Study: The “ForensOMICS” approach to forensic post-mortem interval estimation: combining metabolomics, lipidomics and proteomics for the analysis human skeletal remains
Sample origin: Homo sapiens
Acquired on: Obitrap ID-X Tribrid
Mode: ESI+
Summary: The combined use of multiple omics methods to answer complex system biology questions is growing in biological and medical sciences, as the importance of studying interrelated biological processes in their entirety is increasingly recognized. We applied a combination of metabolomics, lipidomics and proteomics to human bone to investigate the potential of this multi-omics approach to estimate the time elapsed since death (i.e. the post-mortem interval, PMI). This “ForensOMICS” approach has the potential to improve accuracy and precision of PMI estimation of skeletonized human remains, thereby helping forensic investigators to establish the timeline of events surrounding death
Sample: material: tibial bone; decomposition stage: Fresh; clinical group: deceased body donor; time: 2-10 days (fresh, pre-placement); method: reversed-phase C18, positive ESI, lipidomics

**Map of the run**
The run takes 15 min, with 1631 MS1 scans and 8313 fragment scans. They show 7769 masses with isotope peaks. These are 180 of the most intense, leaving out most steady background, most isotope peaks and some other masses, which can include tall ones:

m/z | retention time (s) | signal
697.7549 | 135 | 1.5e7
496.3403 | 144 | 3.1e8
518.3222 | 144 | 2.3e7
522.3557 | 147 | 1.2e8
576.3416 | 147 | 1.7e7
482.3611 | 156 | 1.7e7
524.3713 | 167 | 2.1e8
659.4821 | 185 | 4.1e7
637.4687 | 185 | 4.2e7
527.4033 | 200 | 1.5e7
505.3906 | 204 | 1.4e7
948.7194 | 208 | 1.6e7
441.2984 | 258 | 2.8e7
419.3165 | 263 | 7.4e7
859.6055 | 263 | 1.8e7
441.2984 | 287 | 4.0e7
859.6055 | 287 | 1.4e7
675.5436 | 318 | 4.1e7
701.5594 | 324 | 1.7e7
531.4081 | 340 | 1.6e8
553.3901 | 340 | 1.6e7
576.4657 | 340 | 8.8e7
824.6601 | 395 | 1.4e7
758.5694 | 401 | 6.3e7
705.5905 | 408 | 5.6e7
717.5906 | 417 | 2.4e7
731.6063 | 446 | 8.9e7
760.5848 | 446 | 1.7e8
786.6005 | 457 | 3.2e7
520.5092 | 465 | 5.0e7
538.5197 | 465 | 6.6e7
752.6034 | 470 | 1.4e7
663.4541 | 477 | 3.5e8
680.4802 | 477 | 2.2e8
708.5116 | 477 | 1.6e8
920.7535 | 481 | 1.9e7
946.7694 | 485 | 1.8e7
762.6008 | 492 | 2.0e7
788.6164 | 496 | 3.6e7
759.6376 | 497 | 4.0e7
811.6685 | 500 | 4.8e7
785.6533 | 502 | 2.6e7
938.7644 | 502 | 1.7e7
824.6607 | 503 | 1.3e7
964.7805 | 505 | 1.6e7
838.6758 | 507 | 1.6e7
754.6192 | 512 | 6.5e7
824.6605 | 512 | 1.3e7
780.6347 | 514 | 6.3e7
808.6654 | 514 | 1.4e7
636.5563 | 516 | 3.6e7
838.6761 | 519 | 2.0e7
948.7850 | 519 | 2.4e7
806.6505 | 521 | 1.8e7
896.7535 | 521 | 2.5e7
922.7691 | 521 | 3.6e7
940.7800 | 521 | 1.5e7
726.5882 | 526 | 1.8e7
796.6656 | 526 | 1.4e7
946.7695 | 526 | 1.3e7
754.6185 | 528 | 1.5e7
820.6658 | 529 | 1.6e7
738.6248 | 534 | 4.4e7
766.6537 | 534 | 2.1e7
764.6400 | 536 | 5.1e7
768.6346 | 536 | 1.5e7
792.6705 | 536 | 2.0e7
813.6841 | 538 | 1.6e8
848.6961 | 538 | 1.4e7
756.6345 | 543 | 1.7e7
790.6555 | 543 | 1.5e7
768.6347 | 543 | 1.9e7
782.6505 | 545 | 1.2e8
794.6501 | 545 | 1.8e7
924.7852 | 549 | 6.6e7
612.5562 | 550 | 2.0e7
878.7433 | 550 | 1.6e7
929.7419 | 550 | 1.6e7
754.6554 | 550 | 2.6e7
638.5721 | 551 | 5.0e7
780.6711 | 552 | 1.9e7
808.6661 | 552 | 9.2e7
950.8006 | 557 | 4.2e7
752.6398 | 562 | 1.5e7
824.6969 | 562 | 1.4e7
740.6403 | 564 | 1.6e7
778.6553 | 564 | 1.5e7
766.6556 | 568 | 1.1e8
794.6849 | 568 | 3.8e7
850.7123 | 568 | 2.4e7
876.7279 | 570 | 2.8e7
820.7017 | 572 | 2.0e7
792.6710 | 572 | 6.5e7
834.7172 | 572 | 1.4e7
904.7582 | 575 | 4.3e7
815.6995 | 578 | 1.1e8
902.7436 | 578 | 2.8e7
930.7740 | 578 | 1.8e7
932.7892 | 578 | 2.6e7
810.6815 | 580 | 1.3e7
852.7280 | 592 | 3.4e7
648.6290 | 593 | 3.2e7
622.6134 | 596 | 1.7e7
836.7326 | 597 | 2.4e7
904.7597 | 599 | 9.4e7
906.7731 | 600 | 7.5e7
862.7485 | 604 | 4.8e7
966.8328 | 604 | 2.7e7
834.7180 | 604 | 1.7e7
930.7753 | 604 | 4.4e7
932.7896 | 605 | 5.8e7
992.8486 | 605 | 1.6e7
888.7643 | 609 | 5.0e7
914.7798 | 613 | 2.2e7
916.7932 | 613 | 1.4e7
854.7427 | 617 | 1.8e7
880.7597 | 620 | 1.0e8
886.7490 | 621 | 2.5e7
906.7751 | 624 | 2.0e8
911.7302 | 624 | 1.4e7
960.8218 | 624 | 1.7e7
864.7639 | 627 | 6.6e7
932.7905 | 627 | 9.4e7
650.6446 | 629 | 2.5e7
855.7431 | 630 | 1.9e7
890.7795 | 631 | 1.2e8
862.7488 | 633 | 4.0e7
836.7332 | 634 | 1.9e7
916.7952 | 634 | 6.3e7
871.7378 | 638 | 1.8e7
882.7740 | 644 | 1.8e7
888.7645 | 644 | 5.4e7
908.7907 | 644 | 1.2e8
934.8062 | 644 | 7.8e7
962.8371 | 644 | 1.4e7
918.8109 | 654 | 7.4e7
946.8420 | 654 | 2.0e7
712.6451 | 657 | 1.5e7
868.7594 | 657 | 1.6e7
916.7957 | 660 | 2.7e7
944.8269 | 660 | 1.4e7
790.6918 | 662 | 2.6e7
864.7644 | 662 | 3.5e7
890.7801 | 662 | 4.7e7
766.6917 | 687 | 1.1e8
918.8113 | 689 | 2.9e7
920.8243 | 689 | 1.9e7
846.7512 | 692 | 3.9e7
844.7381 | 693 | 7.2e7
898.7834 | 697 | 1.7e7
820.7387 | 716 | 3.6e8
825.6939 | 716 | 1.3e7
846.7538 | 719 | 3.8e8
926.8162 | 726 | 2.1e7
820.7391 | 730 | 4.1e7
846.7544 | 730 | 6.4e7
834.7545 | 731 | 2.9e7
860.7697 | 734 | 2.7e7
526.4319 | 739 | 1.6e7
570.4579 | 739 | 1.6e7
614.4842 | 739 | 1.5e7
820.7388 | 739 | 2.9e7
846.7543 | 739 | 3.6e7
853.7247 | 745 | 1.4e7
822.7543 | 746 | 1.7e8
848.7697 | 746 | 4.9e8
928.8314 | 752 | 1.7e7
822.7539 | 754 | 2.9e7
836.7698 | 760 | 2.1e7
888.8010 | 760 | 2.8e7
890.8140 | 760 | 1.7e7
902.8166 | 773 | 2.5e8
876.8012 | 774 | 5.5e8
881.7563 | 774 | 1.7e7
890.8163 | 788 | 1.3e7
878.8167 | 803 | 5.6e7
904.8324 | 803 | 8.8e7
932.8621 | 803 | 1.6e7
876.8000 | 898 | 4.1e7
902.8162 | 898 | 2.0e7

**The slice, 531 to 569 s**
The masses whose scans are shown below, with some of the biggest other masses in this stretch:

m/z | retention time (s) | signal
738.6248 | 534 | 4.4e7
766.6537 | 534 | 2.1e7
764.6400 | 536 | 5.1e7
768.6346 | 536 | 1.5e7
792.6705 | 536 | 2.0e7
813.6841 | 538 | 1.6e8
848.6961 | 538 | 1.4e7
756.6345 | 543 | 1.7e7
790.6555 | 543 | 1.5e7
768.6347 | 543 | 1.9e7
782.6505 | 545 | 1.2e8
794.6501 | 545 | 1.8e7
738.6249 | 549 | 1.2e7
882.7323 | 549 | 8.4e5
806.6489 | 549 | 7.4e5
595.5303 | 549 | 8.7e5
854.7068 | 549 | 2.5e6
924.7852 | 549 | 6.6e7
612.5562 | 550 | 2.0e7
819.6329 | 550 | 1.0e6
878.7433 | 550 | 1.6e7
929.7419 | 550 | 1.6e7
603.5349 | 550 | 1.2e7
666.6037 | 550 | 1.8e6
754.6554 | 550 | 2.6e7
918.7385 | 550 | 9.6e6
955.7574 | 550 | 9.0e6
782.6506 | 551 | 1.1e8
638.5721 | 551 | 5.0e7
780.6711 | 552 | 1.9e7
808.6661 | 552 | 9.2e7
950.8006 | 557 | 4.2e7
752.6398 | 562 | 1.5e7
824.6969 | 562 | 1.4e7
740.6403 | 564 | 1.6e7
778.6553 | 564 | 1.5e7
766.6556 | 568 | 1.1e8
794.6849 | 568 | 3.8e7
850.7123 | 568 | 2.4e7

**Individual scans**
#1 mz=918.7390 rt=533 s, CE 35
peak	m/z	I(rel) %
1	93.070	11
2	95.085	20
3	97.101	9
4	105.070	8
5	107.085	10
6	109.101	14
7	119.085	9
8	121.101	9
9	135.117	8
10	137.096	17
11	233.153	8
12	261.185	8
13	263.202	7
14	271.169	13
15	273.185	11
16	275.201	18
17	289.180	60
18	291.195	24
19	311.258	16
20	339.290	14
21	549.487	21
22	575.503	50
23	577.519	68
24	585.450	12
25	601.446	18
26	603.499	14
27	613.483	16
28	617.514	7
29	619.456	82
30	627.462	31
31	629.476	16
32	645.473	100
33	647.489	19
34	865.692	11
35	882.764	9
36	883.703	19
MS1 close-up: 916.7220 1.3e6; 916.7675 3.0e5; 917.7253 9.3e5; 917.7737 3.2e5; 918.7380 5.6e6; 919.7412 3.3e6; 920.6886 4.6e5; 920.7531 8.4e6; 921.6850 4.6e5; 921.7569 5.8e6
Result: Tentative composition C55H100NO9+.
Peak assignments: 93.070 C7H9+; 95.085 C7H11+; 97.101 C7H13+; 105.070 C8H9+; 107.085 C8H11+; 109.101 C8H13+; 119.085 C9H11+; 121.101 C9H13+; 135.117 C10H15+; 137.096 C9H13O+; 233.153 C15H21O2+; 261.185 C17H25O2+; 271.169 C18H23O2+; 273.185 C18H25O2+; 275.201 C18H27O2+; 289.180 C18H25O3+; 291.195 C18H27O3+; 311.258 C19H35O3+; 339.290 C21H39O3+; 549.487 C35H65O4+; 575.503 C37H67O4+; 577.519 C37H69O4+; 585.450 C37H61O5+; 601.446 C37H61O6+; 603.499 C38H67O5+; 613.483 C39H65O5+; 617.514 C39H69O5+; 619.456 C37H63O7+; 629.476 C39H65O6+; 645.473 C39H65O7+; 647.489 C39H67O7+; 865.692 C55H93O7+ (2 H2O + NH3 lost); 883.703 C55H95O8+ (H2O + NH3 lost)

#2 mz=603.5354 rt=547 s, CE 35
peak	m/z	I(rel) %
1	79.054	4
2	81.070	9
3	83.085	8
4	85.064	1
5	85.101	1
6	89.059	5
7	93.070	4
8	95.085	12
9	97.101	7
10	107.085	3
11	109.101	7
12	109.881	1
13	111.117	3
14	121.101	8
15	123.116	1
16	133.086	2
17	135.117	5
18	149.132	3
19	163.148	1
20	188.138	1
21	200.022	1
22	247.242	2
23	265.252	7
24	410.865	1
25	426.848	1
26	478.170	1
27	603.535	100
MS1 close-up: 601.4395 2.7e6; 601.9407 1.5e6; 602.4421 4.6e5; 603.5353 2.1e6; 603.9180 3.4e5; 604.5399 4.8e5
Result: The ion is C39H71O4+. Class: Glycerolipids.
Peak assignments: 79.054 C6H7+; 81.070 C6H9+; 83.085 C6H11+; 85.064 C5H9O+; 85.101 C6H13+; 93.070 C7H9+; 95.085 C7H11+; 97.101 C7H13+; 107.085 C8H11+; 109.101 C8H13+; 111.117 C8H15+; 121.101 C9H13+; 123.116 C9H15+; 135.117 C10H15+; 149.132 C11H17+; 163.148 C12H19+; 247.242 C18H31+; 265.252 C18H33O+; 603.535 C39H71O4+ (precursor)

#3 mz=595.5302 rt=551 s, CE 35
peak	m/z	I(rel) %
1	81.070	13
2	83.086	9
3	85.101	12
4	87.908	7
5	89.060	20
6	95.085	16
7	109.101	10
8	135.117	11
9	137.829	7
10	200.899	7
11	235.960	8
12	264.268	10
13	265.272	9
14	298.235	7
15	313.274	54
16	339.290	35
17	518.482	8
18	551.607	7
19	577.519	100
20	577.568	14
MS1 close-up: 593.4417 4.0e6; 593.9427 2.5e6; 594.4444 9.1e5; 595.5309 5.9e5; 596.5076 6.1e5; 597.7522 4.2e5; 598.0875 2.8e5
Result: C37H71O5+; most likely C37H70O5 as [M+H]+. No structure assigned. Class: Glycerolipids.
Peak assignments: 81.070 C6H9+; 83.086 C6H11+; 85.101 C6H13+; 95.085 C7H11+; 109.101 C8H13+; 135.117 C10H15+; 313.274 C19H37O3+; 339.290 C21H39O3+; 577.519 C37H69O4+ (H2O lost)

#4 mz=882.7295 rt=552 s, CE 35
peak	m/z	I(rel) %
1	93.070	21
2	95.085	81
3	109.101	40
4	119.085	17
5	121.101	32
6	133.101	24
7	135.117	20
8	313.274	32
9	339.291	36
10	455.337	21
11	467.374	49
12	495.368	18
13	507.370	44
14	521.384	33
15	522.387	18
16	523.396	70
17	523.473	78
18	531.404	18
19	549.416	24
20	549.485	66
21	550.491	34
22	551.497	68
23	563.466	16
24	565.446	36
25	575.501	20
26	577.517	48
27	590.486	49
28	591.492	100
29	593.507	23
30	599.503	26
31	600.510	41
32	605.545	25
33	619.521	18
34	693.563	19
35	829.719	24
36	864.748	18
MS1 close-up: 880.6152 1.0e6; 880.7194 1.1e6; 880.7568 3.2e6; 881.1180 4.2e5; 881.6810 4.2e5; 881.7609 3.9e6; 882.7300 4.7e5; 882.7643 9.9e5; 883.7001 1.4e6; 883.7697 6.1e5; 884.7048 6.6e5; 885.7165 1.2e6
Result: Low-mass fragments fit 135.117 C10H15+, 121.101 C9H13+, 119.085 C9H11+, 109.101 C8H13+, 95.085 C7H11+, 93.070 C7H9+. The spectrum may be mixed.

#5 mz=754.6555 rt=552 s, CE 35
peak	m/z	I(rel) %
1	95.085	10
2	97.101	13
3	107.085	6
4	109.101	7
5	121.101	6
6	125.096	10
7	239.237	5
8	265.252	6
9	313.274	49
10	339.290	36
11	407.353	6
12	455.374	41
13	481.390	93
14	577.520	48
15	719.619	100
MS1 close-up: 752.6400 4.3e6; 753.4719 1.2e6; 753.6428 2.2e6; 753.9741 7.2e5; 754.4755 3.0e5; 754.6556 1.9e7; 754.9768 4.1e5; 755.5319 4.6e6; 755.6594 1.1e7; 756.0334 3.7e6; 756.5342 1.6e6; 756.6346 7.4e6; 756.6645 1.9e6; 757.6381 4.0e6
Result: Tentative composition C45H88NO7+.
Peak assignments: 95.085 C7H11+; 97.101 C7H13+; 107.085 C8H11+; 109.101 C8H13+; 121.101 C9H13+; 125.096 C8H13O+; 239.237 C16H31O+; 265.252 C18H33O+; 313.274 C19H37O3+; 339.290 C21H39O3+; 455.374 C27H51O5+; 481.390 C29H53O5+; 577.520 C37H69O4+; 719.619 C45H83O6+ (H2O + NH3 lost)

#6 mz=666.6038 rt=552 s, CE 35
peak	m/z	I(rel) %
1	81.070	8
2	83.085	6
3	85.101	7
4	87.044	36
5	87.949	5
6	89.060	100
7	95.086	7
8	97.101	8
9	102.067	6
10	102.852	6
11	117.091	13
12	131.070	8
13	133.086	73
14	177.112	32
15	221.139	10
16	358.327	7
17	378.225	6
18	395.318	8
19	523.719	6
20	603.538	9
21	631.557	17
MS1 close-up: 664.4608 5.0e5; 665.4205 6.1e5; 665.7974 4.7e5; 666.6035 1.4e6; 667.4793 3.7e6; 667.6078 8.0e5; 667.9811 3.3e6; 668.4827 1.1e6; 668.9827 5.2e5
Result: C41H80NO5+; most likely C41H76O5 as [M+NH4]+. No structure assigned. Class: Glycerolipids. This scan alone may not settle the call.
Peak assignments: 81.070 C6H9+; 83.085 C6H11+; 85.101 C6H13+; 87.044 C4H7O2+; 95.086 C7H11+; 97.101 C7H13+; 117.091 C6H13O2+; 131.070 C6H11O3+

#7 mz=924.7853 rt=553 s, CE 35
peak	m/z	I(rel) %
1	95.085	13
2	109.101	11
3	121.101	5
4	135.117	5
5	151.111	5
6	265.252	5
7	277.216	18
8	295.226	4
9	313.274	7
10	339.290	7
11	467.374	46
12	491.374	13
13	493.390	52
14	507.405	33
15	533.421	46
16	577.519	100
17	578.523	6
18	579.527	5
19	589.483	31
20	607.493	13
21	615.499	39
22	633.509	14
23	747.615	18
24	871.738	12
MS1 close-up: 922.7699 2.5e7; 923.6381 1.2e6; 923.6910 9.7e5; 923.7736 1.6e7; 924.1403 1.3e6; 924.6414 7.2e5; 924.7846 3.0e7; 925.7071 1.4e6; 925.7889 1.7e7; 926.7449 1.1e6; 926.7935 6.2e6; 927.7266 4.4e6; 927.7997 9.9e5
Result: Tentative composition C55H106NO9+.
Peak assignments: 95.085 C7H11+; 109.101 C8H13+; 121.101 C9H13+; 135.117 C10H15+; 151.111 C10H15O+; 265.252 C18H33O+; 277.216 C18H29O2+; 295.226 C18H31O3+; 313.274 C19H37O3+; 339.290 C21H39O3+; 467.374 C28H51O5+; 491.374 C30H51O5+; 493.390 C30H53O5+; 507.405 C31H55O5+; 577.519 C37H69O4+; 607.493 C37H67O6+; 871.738 C55H99O7+ (2 H2O + NH3 lost)

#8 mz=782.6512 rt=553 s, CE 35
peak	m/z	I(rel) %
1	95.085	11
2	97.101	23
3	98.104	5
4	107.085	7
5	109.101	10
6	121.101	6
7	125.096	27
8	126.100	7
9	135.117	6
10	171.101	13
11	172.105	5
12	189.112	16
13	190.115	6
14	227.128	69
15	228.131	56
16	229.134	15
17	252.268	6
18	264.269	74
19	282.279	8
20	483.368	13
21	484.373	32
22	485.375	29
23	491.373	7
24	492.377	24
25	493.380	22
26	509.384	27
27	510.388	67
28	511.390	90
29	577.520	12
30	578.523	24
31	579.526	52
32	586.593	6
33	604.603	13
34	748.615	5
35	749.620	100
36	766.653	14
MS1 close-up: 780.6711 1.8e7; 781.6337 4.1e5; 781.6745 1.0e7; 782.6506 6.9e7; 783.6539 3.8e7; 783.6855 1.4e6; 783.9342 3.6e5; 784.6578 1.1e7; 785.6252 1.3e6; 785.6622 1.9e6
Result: [M+H]+ of HexCer 18:1;O2/22:1, C46H87NO8 (rule-based lipid annotation).
Peak assignments: 95.085 C7H11+; 97.101 C7H13+; 107.085 C8H11+; 109.101 C8H13+; 121.101 C9H13+; 125.096 C8H13O+; 135.117 C10H15+; 171.101 C9H15O3+; 189.112 C9H17O4+; 227.128 C12H19O4+; 252.268 C17H34N+; 264.269 C18H34N+; 282.279 C18H36NO+; 483.368 C28H51O6+; 509.384 C30H53O6+; 577.520 C37H69O4+; 586.593 C40H76NO+; 604.603 C40H78NO2+

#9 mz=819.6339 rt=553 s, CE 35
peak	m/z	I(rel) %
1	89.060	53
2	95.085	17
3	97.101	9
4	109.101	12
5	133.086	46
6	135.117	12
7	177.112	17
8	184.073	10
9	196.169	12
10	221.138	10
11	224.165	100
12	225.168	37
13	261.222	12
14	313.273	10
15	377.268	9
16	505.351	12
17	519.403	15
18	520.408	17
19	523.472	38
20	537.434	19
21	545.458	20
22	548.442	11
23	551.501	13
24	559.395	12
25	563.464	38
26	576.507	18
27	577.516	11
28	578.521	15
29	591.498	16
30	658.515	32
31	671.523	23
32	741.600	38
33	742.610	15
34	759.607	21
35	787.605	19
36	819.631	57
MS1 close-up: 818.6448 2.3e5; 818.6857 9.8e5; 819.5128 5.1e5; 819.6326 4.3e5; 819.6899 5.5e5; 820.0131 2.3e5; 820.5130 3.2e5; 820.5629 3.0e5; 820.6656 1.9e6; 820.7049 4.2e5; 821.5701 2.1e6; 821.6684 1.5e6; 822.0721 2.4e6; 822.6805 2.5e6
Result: Tentative composition C47H88NaO9+. Another ion of the same compound would help confirm this. The spectrum may be mixed.
Peak assignments: 95.085 C7H11+; 97.101 C7H13+; 109.101 C8H13+; 135.117 C10H15+; 261.222 C18H29O+; 313.273 C19H37O3+; 377.268 C23H37O4+; 505.351 C28H50NaO6+; 523.472 C33H63O4+; 537.434 C29H61O8+; 545.458 C35H61O4+; 559.395 C32H56NaO6+; 658.515 C39H71NaO6+•; 671.523 C40H72NaO6+; 759.607 C45H84NaO7+ (C2H4O2 lost); 787.605 C46H84NaO8+ (CH4O lost); 819.631 C47H88NaO9+ (precursor)

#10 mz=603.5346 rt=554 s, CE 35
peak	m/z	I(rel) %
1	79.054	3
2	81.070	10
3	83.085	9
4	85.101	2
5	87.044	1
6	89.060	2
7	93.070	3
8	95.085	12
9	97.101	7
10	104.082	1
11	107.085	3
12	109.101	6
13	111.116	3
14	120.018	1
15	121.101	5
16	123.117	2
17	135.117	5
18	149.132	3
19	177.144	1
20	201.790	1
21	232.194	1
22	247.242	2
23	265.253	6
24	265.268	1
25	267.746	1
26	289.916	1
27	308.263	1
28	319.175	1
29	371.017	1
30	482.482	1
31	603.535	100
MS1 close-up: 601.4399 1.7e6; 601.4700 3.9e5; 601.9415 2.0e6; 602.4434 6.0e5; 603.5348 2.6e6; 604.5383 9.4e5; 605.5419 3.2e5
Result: Tentative composition C39H71O4+. This spectrum alone may not be enough to confirm it.
Peak assignments: 79.054 C6H7+; 81.070 C6H9+; 83.085 C6H11+; 85.101 C6H13+; 87.044 C4H7O2+; 93.070 C7H9+; 95.085 C7H11+; 97.101 C7H13+; 107.085 C8H11+; 109.101 C8H13+; 111.116 C8H15+; 121.101 C9H13+; 123.117 C9H15+; 135.117 C10H15+; 149.132 C11H17+; 247.242 C18H31+; 265.253 C18H33O+; 482.482 C35H62+•; 603.535 C39H71O4+ (precursor)

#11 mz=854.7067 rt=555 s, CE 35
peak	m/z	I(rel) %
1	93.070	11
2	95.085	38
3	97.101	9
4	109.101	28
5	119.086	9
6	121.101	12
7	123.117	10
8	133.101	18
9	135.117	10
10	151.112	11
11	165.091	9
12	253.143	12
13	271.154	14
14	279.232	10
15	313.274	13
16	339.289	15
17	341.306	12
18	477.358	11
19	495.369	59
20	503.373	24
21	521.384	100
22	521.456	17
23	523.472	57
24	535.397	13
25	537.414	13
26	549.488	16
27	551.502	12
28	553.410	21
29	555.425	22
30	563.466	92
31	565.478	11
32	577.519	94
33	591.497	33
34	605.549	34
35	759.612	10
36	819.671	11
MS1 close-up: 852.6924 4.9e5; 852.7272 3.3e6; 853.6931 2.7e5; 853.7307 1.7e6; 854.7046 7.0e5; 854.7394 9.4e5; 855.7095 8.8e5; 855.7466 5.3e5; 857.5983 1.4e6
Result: Low-mass fragments fit 151.112 C10H15O+, 135.117 C10H15+, 123.117 C9H15+, 121.101 C9H13+, 119.086 C9H11+, 109.101 C8H13+, 97.101 C7H13+, 95.085 C7H11+, 93.070 C7H9+. The spectrum may be mixed.

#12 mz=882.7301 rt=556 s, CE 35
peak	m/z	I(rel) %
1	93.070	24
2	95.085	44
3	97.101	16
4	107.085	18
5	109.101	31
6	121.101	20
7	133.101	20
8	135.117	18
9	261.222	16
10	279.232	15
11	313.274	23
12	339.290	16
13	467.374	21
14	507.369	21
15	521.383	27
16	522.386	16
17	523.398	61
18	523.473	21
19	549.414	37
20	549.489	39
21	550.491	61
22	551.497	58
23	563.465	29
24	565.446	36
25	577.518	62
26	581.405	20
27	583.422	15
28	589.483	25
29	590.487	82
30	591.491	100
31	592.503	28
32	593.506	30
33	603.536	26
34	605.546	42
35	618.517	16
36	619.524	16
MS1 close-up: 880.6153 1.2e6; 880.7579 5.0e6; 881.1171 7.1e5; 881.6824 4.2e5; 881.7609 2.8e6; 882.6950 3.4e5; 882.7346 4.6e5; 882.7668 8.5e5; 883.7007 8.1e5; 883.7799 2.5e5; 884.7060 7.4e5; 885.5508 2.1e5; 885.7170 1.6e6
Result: Low-mass fragments fit 135.117 C10H15+, 121.101 C9H13+, 109.101 C8H13+, 107.085 C8H11+, 97.101 C7H13+, 95.085 C7H11+, 93.070 C7H9+. The spectrum may be mixed.

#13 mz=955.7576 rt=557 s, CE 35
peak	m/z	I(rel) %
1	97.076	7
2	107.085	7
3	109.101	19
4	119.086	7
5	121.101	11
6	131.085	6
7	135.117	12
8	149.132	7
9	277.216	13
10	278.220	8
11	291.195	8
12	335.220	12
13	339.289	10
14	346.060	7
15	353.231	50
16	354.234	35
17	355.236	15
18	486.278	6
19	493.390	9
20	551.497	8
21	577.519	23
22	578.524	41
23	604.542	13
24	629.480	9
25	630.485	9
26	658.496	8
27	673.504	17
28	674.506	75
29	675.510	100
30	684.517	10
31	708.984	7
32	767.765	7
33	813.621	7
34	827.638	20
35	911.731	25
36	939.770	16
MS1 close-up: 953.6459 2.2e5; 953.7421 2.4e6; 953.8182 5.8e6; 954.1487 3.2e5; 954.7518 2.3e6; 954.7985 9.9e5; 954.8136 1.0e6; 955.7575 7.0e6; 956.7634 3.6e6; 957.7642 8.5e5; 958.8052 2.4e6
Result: Tentative composition C57H104NaO9+. Class: Glycerolipids. Another ion of the same compound would help confirm this.
Peak assignments: 107.085 C8H11+; 109.101 C8H13+; 119.086 C9H11+; 121.101 C9H13+; 131.085 C10H11+; 135.117 C10H15+; 149.132 C11H17+; 277.216 C18H29O2+; 291.195 C18H27O3+; 339.289 C21H39O3+; 354.234 C27H30+•; 493.390 C30H53O5+; 551.497 C33H68NaO4+; 577.519 C37H69O4+; 673.504 C41H69O7+; 674.506 C39H71NaO7+•; 767.765 C53H99O2+; 813.621 C48H86NaO8+; 827.638 C49H88NaO8+

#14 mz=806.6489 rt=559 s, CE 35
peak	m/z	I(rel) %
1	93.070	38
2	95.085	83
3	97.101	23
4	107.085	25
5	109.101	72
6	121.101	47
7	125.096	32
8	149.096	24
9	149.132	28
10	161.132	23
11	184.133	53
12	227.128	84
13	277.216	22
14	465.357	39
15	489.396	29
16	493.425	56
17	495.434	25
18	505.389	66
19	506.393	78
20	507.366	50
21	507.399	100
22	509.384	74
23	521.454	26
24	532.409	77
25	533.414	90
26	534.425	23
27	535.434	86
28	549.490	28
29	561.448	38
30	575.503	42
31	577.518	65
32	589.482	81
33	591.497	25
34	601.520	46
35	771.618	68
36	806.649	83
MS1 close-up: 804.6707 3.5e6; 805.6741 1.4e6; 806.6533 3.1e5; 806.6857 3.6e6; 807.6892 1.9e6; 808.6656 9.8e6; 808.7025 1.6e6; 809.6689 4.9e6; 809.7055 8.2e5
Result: Lipid HexCer 40:1;O2 (C46H89NO8, [M+Na]+); chains and positions are not fixed. Another ion of the same compound would help confirm this.
Peak assignments: 93.070 C7H9+; 95.085 C7H11+; 97.101 C7H13+; 107.085 C8H11+; 109.101 C8H13+; 121.101 C9H13+; 125.096 C8H13O+; 149.096 C10H13O+; 149.132 C11H17+; 161.132 C12H17+; 184.133 C10H18NO2+; 227.128 C12H19O4+; 277.216 C18H29O2+; 465.357 C28H49O5+; 493.425 C31H57O4+; 507.366 C28H52NaO6+; 507.399 C29H56NaO5+; 509.384 C30H53O6+; 533.414 C31H58NaO5+; 549.490 C35H65O4+; 561.448 C33H62NaO5+; 575.503 C37H67O4+; 589.482 C35H66NaO5+; 806.649 C46H89NNaO8+ (precursor)

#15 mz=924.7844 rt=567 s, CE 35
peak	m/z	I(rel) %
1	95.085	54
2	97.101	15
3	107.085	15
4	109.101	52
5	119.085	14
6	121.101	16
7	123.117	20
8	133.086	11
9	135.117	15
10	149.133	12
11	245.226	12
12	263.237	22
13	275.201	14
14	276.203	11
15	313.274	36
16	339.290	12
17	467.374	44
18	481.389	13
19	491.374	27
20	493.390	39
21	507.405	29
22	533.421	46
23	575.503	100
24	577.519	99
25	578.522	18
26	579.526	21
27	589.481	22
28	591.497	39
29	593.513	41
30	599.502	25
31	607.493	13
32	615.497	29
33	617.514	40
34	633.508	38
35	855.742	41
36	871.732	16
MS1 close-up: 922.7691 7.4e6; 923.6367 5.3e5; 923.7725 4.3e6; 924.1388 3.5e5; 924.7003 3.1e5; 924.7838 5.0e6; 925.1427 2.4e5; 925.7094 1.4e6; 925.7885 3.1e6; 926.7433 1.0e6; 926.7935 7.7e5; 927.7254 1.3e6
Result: Tentative composition C55H106NO9+. This scan alone may not settle the call.
Peak assignments: 95.085 C7H11+; 97.101 C7H13+; 107.085 C8H11+; 109.101 C8H13+; 119.085 C9H11+; 121.101 C9H13+; 123.117 C9H15+; 135.117 C10H15+; 149.133 C11H17+; 245.226 C18H29+; 263.237 C18H31O+; 275.201 C18H27O2+; 313.274 C19H37O3+; 339.290 C21H39O3+; 467.374 C28H51O5+; 481.389 C29H53O5+; 491.374 C30H51O5+; 507.405 C31H55O5+; 575.503 C37H67O4+; 577.519 C37H69O4+; 591.497 C37H67O5+; 593.513 C37H69O5+; 607.493 C37H67O6+

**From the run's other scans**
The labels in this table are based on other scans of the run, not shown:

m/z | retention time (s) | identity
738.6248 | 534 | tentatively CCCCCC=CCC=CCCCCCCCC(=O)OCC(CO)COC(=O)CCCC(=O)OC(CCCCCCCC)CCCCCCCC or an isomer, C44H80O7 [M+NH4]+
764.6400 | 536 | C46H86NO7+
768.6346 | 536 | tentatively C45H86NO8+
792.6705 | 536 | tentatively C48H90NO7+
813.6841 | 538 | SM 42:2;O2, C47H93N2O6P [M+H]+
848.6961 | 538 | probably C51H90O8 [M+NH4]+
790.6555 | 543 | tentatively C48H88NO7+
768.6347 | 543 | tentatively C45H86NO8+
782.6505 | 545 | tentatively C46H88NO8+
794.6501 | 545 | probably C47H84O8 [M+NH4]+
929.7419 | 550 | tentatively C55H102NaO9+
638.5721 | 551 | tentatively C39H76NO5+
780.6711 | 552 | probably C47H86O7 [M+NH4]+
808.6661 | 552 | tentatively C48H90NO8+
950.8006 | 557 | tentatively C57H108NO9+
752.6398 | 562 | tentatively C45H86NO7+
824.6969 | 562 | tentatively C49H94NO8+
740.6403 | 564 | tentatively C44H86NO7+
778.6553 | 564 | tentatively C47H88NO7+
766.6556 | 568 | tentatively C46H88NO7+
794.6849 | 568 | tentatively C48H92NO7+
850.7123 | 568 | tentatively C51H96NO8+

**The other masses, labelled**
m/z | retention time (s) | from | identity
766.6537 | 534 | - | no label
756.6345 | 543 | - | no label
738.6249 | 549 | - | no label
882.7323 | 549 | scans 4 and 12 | no label
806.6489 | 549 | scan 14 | likely HexCer 40:1;O2, C46H89NO8 [M+Na]+
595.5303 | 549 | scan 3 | probably C37H70O5 [M+H]+
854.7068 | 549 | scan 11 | no label
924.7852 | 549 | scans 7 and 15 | tentatively C55H106NO9+
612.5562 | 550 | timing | probably [M+NH4]+ of the molecule that gives 595.5303 (C37H70O5)
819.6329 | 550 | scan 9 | tentatively C47H88NaO9+ (the spectrum may be mixed)
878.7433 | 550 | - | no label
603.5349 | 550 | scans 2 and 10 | C39H71O4+
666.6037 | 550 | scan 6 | probably C41H76O5 [M+NH4]+
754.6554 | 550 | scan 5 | tentatively C45H88NO7+
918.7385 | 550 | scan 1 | tentatively C55H100NO9+
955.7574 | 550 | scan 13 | tentatively C57H104NaO9+
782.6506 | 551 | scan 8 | HexCer 18:1;O2/22:1, C46H87NO8 [M+H]+

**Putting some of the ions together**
- At 549 s, 2 masses probably come from one molecule, C37H70O5: 595.5303 [M+H]+ and 612.5562 [M+NH4]+.